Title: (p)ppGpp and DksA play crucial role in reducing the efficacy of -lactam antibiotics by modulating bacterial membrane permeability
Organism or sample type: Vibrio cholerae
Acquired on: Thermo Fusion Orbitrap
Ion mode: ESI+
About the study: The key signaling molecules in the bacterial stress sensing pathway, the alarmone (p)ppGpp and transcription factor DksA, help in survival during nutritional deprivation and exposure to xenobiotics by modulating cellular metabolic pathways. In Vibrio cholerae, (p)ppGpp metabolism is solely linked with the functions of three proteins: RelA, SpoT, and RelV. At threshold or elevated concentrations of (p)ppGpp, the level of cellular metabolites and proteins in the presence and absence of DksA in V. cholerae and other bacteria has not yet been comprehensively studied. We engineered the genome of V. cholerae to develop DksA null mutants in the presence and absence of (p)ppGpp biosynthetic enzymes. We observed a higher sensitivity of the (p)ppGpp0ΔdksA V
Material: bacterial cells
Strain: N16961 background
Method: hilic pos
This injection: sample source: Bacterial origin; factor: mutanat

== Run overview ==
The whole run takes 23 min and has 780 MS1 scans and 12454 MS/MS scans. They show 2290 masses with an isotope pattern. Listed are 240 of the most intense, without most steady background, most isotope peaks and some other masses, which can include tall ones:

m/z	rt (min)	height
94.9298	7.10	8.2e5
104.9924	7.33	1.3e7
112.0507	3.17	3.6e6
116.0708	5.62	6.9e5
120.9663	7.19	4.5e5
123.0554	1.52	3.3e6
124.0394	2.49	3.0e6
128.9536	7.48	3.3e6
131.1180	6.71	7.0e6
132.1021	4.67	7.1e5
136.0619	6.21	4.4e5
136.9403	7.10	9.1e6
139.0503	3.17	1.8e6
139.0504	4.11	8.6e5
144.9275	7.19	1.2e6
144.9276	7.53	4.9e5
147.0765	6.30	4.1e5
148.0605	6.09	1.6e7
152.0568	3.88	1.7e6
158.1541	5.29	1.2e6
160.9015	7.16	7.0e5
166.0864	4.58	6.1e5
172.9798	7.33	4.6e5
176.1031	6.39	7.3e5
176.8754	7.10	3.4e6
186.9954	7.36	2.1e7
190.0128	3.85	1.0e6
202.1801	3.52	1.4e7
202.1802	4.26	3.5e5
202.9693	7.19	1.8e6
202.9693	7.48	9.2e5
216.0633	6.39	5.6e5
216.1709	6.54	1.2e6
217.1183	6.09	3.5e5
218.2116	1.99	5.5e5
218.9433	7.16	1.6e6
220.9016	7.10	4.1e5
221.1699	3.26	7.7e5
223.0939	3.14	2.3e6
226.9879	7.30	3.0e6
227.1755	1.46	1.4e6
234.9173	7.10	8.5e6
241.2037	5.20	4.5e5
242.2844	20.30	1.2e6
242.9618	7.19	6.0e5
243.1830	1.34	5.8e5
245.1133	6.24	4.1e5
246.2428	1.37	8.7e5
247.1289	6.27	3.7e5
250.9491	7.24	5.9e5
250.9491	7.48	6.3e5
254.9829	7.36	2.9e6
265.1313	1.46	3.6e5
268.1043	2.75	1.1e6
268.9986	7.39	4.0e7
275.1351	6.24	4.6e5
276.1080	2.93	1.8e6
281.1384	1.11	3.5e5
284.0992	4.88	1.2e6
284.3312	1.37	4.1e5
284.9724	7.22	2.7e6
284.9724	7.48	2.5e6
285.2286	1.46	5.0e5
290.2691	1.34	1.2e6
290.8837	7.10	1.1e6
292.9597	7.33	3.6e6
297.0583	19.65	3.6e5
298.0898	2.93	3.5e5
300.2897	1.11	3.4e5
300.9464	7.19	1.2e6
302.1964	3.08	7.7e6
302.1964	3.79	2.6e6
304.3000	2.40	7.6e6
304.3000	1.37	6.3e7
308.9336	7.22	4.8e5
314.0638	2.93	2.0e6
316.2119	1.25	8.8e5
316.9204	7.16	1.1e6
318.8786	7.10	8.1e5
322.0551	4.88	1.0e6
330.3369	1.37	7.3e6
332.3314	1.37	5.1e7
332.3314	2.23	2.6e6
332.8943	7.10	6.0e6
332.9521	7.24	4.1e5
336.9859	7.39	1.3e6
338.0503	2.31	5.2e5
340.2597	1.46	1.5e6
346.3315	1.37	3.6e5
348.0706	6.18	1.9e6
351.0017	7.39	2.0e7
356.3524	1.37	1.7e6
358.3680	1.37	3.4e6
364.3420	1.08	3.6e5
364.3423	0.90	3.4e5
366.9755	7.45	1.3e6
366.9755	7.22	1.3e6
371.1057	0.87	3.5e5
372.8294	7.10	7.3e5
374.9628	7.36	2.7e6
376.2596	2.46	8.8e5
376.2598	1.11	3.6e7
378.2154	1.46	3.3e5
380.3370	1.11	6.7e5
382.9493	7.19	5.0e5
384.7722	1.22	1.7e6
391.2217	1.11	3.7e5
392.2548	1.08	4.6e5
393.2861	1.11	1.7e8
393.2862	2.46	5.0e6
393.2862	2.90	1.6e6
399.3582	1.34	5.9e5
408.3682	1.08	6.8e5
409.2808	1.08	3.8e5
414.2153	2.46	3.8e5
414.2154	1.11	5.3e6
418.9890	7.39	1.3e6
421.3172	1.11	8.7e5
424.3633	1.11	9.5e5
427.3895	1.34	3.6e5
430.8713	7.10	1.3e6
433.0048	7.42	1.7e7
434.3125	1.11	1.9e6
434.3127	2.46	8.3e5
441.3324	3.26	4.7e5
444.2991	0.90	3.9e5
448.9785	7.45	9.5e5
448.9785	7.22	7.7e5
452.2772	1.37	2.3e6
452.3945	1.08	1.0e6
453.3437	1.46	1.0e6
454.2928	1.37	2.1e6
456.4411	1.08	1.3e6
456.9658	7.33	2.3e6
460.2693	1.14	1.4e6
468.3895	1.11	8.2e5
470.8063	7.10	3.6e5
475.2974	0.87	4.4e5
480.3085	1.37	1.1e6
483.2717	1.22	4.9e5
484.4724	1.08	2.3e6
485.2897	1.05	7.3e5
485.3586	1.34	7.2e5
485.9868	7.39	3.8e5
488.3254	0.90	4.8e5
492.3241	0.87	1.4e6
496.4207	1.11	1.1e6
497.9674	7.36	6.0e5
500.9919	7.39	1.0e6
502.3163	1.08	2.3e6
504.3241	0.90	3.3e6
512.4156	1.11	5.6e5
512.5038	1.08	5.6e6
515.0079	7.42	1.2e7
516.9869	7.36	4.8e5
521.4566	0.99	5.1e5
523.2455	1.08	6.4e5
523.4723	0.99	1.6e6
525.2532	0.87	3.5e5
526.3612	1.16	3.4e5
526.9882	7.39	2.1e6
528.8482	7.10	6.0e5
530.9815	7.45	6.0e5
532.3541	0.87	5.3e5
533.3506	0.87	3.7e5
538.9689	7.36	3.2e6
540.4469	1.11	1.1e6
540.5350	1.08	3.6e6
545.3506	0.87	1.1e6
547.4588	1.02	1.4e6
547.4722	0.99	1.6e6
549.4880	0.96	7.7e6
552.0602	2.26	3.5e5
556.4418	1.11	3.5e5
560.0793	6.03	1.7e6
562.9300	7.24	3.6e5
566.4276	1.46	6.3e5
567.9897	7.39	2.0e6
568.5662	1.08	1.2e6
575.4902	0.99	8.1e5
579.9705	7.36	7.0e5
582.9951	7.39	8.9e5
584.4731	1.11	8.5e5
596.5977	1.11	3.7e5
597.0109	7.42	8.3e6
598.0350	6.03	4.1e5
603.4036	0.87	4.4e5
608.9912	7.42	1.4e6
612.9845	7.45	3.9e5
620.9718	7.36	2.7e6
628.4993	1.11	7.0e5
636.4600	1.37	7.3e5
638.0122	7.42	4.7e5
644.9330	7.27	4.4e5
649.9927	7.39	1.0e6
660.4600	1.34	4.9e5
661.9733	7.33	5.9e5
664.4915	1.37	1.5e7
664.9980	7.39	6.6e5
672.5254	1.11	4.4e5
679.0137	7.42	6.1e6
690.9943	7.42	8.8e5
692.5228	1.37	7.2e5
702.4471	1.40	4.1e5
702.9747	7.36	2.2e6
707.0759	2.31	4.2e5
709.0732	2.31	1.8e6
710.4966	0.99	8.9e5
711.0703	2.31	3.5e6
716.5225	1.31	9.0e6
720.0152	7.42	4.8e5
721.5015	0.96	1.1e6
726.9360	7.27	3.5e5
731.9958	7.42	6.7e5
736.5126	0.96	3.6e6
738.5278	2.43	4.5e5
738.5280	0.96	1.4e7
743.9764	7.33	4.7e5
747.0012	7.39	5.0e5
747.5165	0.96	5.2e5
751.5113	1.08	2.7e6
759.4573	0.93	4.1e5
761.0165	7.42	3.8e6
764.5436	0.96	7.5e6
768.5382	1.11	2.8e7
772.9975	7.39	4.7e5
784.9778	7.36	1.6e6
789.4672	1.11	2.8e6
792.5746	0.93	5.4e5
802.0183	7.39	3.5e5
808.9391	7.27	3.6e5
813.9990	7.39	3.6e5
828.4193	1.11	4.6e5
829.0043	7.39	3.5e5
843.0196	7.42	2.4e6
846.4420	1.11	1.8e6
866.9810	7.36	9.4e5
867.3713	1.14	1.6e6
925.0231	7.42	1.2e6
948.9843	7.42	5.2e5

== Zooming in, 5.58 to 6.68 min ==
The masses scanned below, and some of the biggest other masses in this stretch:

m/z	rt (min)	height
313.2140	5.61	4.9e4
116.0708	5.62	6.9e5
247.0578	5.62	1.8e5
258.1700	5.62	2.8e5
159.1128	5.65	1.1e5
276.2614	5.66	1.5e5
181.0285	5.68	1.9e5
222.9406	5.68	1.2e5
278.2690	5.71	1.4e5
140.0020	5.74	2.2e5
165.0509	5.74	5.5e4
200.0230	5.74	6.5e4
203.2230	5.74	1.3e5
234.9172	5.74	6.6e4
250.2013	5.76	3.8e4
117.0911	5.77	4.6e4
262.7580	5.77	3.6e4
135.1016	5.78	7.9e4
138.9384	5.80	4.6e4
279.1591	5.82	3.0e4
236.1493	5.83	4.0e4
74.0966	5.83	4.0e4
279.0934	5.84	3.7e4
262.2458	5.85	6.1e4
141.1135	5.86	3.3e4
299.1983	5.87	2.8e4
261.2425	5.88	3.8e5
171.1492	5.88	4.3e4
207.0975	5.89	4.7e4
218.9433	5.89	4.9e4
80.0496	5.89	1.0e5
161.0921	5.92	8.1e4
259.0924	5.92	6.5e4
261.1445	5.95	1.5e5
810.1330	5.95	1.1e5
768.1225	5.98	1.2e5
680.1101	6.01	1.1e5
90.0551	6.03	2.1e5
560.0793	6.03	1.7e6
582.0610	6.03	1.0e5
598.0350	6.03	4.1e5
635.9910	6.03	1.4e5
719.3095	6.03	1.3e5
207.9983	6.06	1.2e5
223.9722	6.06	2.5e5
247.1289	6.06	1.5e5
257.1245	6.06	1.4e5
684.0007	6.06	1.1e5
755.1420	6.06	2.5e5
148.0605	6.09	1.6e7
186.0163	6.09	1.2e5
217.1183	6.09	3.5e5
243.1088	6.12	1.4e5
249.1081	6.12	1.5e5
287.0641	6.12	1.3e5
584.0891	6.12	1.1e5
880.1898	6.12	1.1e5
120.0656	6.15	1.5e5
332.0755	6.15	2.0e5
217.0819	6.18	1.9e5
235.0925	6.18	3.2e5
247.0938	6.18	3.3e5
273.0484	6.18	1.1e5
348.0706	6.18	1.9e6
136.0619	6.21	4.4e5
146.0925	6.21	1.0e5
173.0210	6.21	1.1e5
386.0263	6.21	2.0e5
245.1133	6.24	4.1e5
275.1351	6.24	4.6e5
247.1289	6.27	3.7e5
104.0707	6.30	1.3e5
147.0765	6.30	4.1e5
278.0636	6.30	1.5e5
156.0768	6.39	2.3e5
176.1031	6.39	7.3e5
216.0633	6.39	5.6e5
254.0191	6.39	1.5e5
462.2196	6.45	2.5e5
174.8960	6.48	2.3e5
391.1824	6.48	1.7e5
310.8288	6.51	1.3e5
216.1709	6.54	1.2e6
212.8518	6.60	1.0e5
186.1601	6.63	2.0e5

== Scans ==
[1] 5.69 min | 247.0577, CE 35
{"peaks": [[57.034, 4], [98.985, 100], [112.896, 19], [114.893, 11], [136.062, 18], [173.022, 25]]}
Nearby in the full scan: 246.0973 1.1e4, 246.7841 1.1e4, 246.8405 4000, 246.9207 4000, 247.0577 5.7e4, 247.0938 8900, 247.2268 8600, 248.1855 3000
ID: Tentative composition C6H16O8P+. A better scan would help confirm this.
Candidates for C6H15O8P [M+H]+, with the chance of each: glycero-3-phospho-(1'-glycerol), O=P(O)(OCC(O)CO)OCC(O)CO 0.29 | bis(1,3-dihydroxypropan-2-yl) hydrogen phosphate, O=P(O)(OC(CO)CO)OC(CO)CO 0.05 | something else 0.66
Peaks: 173.022 C3H10O6P+ loss of C3H6O2 | 98.985 H4O4P+ loss of C6H12O4 | 57.034 C3H5O+

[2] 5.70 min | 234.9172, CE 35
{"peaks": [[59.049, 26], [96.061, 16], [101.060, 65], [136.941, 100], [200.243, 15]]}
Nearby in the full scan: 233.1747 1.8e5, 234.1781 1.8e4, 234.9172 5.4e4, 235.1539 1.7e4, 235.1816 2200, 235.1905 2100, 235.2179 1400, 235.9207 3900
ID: Precursor loses H3PO4 to 136.941. No formula scored well. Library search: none.

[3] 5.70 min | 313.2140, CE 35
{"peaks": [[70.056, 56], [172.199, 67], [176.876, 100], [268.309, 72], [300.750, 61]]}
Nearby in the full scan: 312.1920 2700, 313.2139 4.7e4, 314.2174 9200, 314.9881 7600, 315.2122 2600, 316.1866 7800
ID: The ion is C16H34KO3+. Another ion of the same compound would help confirm this. Some main peaks are unassigned, so the spectrum may be mixed.

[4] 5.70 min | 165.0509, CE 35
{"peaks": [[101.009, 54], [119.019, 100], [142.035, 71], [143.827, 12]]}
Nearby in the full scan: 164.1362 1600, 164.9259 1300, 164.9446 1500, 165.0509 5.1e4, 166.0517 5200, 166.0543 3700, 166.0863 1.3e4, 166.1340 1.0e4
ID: Reads as magnesium adduct ion (MgC6H9N2O2+).

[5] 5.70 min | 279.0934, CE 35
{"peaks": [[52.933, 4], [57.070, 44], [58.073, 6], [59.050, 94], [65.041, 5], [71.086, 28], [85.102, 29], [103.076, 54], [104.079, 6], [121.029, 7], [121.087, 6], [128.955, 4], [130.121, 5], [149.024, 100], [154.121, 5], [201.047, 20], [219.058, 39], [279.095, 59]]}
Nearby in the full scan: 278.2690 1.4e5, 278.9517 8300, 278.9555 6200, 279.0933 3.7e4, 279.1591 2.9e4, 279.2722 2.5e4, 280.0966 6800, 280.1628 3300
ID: Tentative composition C18H16OP+. The spectrum may be mixed.

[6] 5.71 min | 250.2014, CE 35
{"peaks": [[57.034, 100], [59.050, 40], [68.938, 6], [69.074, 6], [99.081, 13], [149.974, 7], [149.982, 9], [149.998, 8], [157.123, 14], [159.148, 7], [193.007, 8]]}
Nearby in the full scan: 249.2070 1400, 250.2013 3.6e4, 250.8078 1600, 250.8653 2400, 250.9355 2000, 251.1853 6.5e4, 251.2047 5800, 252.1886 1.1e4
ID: Tentative composition C12H28NO4+.
Candidates for C12H24O4 [M+NH4]+, with the chance of each: C=CCOCC(C)OCC(C)OCC(C)O 0.31 | 2-[2-(2-prop-2-enoxypropoxy)propoxy]propan-1-ol, C=CCOC(C)COC(C)COC(C)CO 0.05 | something else 0.64
Peaks: 157.123 C9H17O2+ | 99.081 C6H11O+ | 59.050 C3H7O+ loss of C9H21NO3 | 57.034 C3H5O+

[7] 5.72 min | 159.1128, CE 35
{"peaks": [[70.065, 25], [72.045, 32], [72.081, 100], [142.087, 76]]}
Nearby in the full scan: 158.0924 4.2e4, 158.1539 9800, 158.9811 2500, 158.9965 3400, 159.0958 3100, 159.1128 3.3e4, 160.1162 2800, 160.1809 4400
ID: Ion C7H15N2O2+, likely [M+H]+ of C7H14N2O2; structure open.
Candidates for C7H14N2O2 [M+H]+, with the chance of each: 2-acetamidopentanamide, CCCC(NC(C)=O)C(N)=O 0.07 | 2-[acetyl(propan-2-yl)amino]acetamide, CC(=O)N(CC(N)=O)C(C)C 0.04 | something else 0.89
Peaks: 142.087 C7H12NO2+ loss of NH3 | 72.081 C4H10N+ loss of C3H5NO2 | 72.045 C3H6NO+ loss of C4H9NO | 70.065 C4H8N+ loss of C3H7NO2

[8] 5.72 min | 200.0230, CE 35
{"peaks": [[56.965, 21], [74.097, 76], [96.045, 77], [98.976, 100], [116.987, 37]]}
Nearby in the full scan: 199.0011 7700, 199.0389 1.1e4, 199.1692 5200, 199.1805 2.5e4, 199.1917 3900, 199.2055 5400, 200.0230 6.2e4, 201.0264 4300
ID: Reads as inorganic or metal-containing ion. A better scan would help confirm this.

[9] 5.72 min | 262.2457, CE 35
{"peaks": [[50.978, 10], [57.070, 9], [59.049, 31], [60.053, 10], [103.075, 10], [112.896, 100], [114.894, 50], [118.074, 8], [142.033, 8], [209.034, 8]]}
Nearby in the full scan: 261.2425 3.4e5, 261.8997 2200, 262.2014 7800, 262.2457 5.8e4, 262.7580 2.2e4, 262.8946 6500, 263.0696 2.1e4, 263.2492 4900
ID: Tentative composition C15H33O3+. What was isolated is the M+1 isotope of that ion.

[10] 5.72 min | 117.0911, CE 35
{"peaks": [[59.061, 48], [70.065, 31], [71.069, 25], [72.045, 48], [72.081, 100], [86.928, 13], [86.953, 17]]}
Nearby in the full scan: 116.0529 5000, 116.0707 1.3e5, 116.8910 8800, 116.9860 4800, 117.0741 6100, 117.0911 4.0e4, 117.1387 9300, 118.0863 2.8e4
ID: No formula scored well. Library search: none.

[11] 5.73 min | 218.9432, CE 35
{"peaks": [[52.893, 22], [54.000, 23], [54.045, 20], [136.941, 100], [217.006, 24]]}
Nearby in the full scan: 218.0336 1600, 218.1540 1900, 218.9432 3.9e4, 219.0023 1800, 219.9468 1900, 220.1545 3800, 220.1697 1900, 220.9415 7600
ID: Reads as inorganic or metal-containing ion. A better scan would help confirm this.

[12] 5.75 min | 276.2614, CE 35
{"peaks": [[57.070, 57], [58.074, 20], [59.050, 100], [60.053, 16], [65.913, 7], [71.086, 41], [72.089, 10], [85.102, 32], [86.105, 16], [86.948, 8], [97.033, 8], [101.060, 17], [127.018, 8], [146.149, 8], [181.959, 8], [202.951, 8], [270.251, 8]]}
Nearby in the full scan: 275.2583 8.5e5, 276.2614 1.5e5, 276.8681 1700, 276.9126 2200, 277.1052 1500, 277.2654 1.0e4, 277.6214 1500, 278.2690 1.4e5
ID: Ion C16H35O3+, likely [M+H]+ of C16H34O3; structure open. What was isolated is the M+1 isotope of that ion.

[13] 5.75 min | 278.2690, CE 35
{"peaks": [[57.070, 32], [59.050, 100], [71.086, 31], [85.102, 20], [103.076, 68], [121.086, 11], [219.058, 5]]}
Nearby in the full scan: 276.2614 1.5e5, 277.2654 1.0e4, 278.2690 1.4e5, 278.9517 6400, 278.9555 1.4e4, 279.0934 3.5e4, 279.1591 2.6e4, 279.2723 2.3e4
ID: [M+NH4]+ of C15H32O3; a weak lead is 1-[2-(2-methoxyethoxy)ethoxy]decane, CCCCCCCCCCOCCOCCOC or something close to it. Likely class: Organooxygen compounds.
Peaks: 121.086 C5H13O3+ loss of C10H23N | 103.076 C5H11O2+ | 85.102 C6H13+ | 71.086 C5H11+ | 59.050 C3H7O+ | 57.070 C4H9+

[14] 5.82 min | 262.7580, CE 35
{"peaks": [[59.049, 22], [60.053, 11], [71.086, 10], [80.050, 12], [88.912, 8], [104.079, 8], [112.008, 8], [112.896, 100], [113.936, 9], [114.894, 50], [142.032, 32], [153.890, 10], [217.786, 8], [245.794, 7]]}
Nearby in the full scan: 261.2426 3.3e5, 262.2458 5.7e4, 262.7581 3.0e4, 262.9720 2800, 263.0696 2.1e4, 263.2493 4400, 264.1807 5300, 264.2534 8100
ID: No formula scored well. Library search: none. The spectrum may be mixed.

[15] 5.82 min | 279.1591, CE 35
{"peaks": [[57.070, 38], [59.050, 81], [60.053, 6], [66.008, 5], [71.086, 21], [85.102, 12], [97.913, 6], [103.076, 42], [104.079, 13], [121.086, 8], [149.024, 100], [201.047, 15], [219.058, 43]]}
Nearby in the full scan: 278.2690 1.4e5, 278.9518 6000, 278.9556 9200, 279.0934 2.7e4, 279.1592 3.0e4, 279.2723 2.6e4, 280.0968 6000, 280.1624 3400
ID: Ion C16H23O4+, likely [M+H]+ of C16H22O4; structure open. Likely class: Benzene and substituted derivatives. The spectrum may be mixed.
Candidates for C16H22O4 [M+H]+, with the chance of each: Dibutyl phthalate, CCCCOC(=O)c1ccccc1C(=O)OCCCC 0.15 | Octyl hydrogen phthalate, CCCCCCCCOC(=O)c1ccccc1C(=O)O 0.06 | Diisobutyl phthalate, CC(C)COC(=O)c1ccccc1C(=O)OCC(C)C 0.05 | something else 0.74
Peaks: 149.024 C8H5O3+ loss of C8H18O | 121.086 C5H13O3+ loss of C11H10O | 103.076 C5H11O2+ loss of C11H12O2 | 85.102 C6H13+ loss of C10H10O4 | 71.086 C5H11+ | 59.050 C3H7O+ | 57.070 C4H9+

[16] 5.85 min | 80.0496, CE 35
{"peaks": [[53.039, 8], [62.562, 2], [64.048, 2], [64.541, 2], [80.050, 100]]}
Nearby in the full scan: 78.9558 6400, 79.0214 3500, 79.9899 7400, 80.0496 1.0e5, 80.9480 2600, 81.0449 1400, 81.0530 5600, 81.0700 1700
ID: The ion is C5H6N+. A better scan would help confirm this.
Peaks: 80.050 C5H6N+ precursor | 53.039 C4H5+ loss of HCN

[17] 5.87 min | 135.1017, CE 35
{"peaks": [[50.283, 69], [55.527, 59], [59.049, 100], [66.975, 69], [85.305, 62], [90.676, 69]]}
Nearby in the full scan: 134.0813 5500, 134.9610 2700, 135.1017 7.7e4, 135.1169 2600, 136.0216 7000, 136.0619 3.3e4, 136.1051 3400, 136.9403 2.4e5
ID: The ion is C6H15O3+. A better scan would help confirm this. Some main peaks are unassigned, so the spectrum may be mixed.

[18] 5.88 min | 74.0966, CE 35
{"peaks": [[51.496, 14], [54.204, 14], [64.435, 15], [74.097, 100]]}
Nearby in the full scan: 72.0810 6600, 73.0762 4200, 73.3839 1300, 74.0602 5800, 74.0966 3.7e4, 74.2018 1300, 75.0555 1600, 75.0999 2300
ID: Tentative composition C4H12N+. A better scan would help confirm this.

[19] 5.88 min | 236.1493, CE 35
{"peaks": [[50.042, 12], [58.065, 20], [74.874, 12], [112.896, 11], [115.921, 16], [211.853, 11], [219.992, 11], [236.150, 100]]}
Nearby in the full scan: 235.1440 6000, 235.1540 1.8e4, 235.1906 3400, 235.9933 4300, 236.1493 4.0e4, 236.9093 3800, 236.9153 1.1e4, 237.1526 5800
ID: The ion is C10H22NO5+. A better scan would help confirm this.

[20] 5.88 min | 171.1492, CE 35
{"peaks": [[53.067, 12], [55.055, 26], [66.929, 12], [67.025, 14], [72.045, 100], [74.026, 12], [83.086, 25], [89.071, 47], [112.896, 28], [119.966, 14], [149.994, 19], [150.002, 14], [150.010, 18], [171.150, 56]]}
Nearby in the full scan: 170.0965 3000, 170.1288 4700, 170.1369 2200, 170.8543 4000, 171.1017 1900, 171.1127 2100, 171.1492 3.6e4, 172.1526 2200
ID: [M+H]+ of C9H18N2O; best candidate, uncertain: 3-Cyclohexyl-1,1-dimethylurea, CN(C)C(=O)NC1CCCCC1. A better scan would help confirm this.
Candidates for C9H18N2O [M+H]+, with the chance of each: 3-Cyclohexyl-1,1-dimethylurea, CN(C)C(=O)NC1CCCCC1 0.51 | N,N,4,4,6-pentamethyl-5,6-dihydro-1,3-oxazin-2-amine, CC1CC(C)(C)N=C(N(C)C)O1 0.06 | something else 0.43
Peaks: 171.150 C9H19N2O+ precursor | 89.071 C3H9N2O+ loss of C6H10 | 83.086 C6H11+ loss of C3H8N2O | 72.045 C3H6NO+ loss of C6H13N | 55.055 C4H7+ loss of C5H12N2O

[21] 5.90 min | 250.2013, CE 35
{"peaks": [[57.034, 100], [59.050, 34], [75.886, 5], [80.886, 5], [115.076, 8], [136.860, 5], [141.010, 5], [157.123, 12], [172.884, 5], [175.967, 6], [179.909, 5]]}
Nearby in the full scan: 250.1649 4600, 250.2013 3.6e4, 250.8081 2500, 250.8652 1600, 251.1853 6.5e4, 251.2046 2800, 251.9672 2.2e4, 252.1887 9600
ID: Tentative composition C12H28NO4+.
Candidates for C12H24O4 [M+NH4]+, with the chance of each: C=CCOCC(C)OCC(C)OCC(C)O 0.31 | 2-[2-(2-prop-2-enoxypropoxy)propoxy]propan-1-ol, C=CCOC(C)COC(C)COC(C)CO 0.05 | something else 0.64
Peaks: 157.123 C9H17O2+ | 115.076 C6H11O2+ | 59.050 C3H7O+ loss of C9H21NO3 | 57.034 C3H5O+

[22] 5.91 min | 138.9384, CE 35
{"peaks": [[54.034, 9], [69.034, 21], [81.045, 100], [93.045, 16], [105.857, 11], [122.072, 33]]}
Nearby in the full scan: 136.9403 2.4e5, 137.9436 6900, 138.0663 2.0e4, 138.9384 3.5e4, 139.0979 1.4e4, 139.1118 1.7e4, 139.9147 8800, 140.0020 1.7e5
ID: No formula scored well. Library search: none. The spectrum may be mixed.

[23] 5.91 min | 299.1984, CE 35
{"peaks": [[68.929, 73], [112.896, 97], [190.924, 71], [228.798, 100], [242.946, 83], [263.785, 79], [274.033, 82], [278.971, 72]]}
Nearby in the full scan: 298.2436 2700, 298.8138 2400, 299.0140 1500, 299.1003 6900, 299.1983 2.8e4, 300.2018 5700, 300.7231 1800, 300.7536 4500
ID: The ion is C15H32KO3+. Another ion of the same compound would help confirm this. Some main peaks are unassigned, so the spectrum may be mixed.

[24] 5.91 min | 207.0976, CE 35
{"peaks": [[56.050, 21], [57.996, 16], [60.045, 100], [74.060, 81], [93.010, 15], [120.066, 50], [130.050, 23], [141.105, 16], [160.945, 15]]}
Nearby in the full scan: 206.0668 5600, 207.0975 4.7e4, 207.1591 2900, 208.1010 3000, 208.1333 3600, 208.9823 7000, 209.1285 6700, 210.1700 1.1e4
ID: [M+H]+ of C7H14N2O5; a weak lead is Serinylthreonine, CC(O)C(NC(=O)C(N)CO)C(=O)O or something close to it. Likely class: Carboxylic acids and derivatives.
Peaks: 130.050 C5H8NO3+ loss of C2H7NO2 | 120.066 C4H10NO3+ loss of C3H5NO2 | 93.010 C4HN2O+ | 74.060 C3H8NO+ loss of C4H7NO4 | 60.045 C2H6NO+ loss of C5H9NO4 | 56.050 C3H6N+ loss of C4H9NO5

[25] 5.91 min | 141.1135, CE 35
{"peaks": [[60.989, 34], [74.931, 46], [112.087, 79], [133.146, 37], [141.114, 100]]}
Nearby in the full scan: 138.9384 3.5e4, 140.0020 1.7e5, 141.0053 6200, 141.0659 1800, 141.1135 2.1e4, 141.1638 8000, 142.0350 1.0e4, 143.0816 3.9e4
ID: [M+H]+ of C6H12N4; best candidate, uncertain: Methenamine, C1N2CN3CN1CN(C2)C3.

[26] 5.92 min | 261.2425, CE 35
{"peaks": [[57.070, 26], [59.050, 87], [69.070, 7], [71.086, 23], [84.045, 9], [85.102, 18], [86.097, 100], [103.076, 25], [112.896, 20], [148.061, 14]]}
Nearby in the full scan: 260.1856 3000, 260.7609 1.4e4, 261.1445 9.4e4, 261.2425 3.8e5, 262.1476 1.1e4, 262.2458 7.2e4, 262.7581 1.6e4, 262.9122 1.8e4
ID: No formula scored well. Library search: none.

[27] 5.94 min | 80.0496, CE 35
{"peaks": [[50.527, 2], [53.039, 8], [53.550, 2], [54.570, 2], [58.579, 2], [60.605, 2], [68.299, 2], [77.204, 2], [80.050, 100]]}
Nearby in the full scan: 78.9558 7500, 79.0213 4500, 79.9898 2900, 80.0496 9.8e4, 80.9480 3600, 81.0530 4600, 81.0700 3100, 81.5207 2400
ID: The ion is C5H6N+. A better scan would help confirm this.

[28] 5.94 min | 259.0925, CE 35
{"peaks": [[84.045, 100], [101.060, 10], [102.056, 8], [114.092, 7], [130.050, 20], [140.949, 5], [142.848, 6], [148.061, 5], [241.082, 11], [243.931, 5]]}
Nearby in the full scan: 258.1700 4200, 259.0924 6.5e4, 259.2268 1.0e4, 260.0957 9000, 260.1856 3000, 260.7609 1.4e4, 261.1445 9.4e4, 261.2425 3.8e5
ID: [M+H-H2O]+ of C10H16N2O7; a weak lead is Glu-glu, NC(CCC(=O)O)C(=O)NC(CCC(=O)O)C(=O)O or something close to it. Likely class: Carboxylic acids and derivatives.
Peaks: 241.082 C10H13N2O5+ loss of H2O | 148.061 C5H10NO4+ loss of C5H5NO2 | 130.050 C5H8NO3+ loss of C5H7NO3 | 114.092 C6H12NO+ loss of C4H3NO5 | 102.056 C4H8NO2+ loss of C6H7NO4 | 101.060 C5H9O2+ loss of C5H6N2O4 | 84.045 C4H6NO+ loss of C6H9NO5

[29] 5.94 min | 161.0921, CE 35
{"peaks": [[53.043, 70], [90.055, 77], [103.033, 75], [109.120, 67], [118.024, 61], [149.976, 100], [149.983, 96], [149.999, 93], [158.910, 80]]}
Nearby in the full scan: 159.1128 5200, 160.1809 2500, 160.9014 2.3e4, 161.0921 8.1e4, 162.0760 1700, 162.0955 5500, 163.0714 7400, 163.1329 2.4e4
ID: Tentative composition C6H13N2O3+. Some main peaks are unassigned, so the spectrum may be mixed.

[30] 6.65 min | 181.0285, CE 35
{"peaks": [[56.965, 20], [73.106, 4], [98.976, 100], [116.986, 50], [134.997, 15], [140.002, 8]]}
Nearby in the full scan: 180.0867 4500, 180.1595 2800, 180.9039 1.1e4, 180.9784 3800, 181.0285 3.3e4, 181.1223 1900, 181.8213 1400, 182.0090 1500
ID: Reads as inorganic or metal-containing ion.

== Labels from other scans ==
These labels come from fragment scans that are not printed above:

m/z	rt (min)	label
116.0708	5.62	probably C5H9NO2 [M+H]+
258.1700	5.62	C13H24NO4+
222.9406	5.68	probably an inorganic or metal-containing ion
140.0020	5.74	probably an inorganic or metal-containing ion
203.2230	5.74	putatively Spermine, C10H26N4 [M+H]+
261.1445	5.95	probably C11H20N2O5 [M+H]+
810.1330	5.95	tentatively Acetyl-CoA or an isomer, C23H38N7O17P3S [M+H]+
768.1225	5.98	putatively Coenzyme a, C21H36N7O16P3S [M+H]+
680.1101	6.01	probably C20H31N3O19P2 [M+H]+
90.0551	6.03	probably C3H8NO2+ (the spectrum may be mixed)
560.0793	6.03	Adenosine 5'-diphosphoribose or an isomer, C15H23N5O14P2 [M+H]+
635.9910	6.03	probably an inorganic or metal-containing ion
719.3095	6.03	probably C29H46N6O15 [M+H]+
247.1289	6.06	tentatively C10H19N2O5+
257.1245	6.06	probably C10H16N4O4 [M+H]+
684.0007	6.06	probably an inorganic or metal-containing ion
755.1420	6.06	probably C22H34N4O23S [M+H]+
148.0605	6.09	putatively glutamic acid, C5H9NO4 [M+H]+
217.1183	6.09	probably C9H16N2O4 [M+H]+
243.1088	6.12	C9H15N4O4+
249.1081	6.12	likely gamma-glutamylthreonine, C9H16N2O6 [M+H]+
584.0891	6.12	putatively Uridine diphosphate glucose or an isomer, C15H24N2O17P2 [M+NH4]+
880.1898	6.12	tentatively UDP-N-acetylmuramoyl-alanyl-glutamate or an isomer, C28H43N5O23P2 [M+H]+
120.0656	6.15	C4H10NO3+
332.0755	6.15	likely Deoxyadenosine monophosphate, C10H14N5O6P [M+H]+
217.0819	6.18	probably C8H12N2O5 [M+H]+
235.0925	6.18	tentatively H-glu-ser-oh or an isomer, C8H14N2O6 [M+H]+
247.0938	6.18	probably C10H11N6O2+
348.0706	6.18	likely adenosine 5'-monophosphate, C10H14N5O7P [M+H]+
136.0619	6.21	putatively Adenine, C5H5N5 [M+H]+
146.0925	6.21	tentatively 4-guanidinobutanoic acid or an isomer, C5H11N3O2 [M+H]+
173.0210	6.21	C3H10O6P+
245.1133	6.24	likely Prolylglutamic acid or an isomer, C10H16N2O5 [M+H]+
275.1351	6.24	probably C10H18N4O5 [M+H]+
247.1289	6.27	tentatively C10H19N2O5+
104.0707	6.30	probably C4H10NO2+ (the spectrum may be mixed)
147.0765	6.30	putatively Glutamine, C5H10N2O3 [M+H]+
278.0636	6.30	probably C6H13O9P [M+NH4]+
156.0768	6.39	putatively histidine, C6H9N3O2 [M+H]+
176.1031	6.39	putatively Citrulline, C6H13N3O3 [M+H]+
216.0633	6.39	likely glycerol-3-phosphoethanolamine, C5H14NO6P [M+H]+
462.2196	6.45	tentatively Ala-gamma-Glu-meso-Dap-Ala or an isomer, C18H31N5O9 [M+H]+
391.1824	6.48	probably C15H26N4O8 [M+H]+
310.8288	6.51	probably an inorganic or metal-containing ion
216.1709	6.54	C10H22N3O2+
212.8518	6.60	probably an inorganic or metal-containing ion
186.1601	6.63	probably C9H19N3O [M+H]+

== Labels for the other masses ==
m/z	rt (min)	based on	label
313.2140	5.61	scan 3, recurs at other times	probably C16H34KO3+ (the spectrum may be mixed) (perhaps background, or a peak's tail)
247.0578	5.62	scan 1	tentatively C6H16O8P+
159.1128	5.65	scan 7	probably C7H14N2O2 [M+H]+
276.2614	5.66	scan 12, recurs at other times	perhaps an isotope peak of C16H35O3+ (perhaps background, or a peak's tail)
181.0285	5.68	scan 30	probably an inorganic or metal-containing ion
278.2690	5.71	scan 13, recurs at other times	tentatively 1-[2-(2-methoxyethoxy)ethoxy]decane or an isomer, C15H32O3 [M+NH4]+, usually a lab contaminant (perhaps background, or a peak's tail)
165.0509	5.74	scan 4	probably a magnesium adduct ion
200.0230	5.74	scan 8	probably an inorganic or metal-containing ion
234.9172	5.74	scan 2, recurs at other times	no label (perhaps background, or a peak's tail)
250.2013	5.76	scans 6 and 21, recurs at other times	tentatively C12H28NO4+ (perhaps background, or a peak's tail)
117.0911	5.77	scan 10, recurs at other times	no label (perhaps background, or a peak's tail)
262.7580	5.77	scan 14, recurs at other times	no label (perhaps background, or a peak's tail)
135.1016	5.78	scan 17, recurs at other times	probably C6H15O3+ (the spectrum may be mixed) (perhaps background, or a peak's tail)
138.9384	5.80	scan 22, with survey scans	probably an isotope peak of 136.9403
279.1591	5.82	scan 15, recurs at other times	probably C16H22O4 [M+H]+ (the spectrum may be mixed) (perhaps background, or a peak's tail)
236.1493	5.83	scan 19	probably C10H22NO5+
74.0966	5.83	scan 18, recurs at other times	tentatively C4H12N+ (perhaps background, or a peak's tail)
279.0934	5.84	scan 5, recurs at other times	tentatively C18H16OP+ (the spectrum may be mixed) (perhaps background, or a peak's tail)
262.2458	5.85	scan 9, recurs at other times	perhaps an isotope peak of C15H33O3+ (perhaps background, or a peak's tail)
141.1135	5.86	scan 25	tentatively Methenamine, C6H12N4 [M+H]+, usually a lab contaminant
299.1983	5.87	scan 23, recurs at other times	probably C15H32KO3+ (the spectrum may be mixed) (perhaps background, or a peak's tail)
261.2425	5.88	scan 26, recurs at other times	no label (perhaps background, or a peak's tail)
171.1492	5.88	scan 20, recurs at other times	tentatively 3-Cyclohexyl-1,1-dimethylurea, C9H18N2O [M+H]+ (perhaps background, or a peak's tail)
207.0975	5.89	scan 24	tentatively Serinylthreonine or an isomer, C7H14N2O5 [M+H]+
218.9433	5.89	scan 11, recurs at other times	probably an inorganic or metal-containing ion (perhaps background, or a peak's tail)
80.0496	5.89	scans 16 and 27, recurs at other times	probably C5H6N+ (perhaps background, or a peak's tail)
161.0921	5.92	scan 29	tentatively C6H13N2O3+ (the spectrum may be mixed)
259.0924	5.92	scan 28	tentatively Glu-glu or an isomer, C10H16N2O7 [M+H-H2O]+
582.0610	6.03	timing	probably [M+Na]+ of the molecule that gives 560.0793 (Adenosine 5'-diphosphoribose or an isomer)
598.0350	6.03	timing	probably [M+K]+ of the molecule that gives 560.0793 (Adenosine 5'-diphosphoribose or an isomer)
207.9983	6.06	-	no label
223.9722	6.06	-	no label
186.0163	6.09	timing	probably [M+K]+ of the molecule that gives 148.0605 (putatively glutamic acid)
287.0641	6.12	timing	probably [M+K]+ of the molecule that gives 249.1081 (likely gamma-glutamylthreonine)
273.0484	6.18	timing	probably [M+K]+ of the molecule that gives 235.0925 (tentatively H-glu-ser-oh or an isomer)
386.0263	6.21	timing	probably [M+K]+ of the molecule that gives 348.0706 (likely adenosine 5'-monophosphate)
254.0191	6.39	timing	probably [M+K]+ of the molecule that gives 216.0633 (likely glycerol-3-phosphoethanolamine)
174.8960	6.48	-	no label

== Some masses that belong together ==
- At 6.03 min, 3 masses probably come from one molecule, Adenosine 5'-diphosphoribose or an isomer (C15H23N5O14P2): 560.0793 [M+H]+, 582.0610 [M+Na]+ and 598.0350 [M+K]+.
- At 6.09 min, 2 masses probably come from one molecule, putatively glutamic acid (C5H9NO4): 148.0605 [M+H]+ and 186.0163 [M+K]+.
- At 6.12 min, 2 masses probably come from one molecule, likely gamma-glutamylthreonine (C9H16N2O6): 249.1081 [M+H]+ and 287.0641 [M+K]+.
- At 6.18 min, 2 masses probably come from one molecule, likely adenosine 5'-monophosphate (C10H14N5O7P): 348.0706 [M+H]+ and 386.0263 [M+K]+.
- At 6.18 min, 2 masses probably come from one molecule, tentatively H-glu-ser-oh or an isomer (C8H14N2O6): 235.0925 [M+H]+ and 273.0484 [M+K]+.
- At 6.39 min, 2 masses probably come from one molecule, likely glycerol-3-phosphoethanolamine (C5H14NO6P): 216.0633 [M+H]+ and 254.0191 [M+K]+.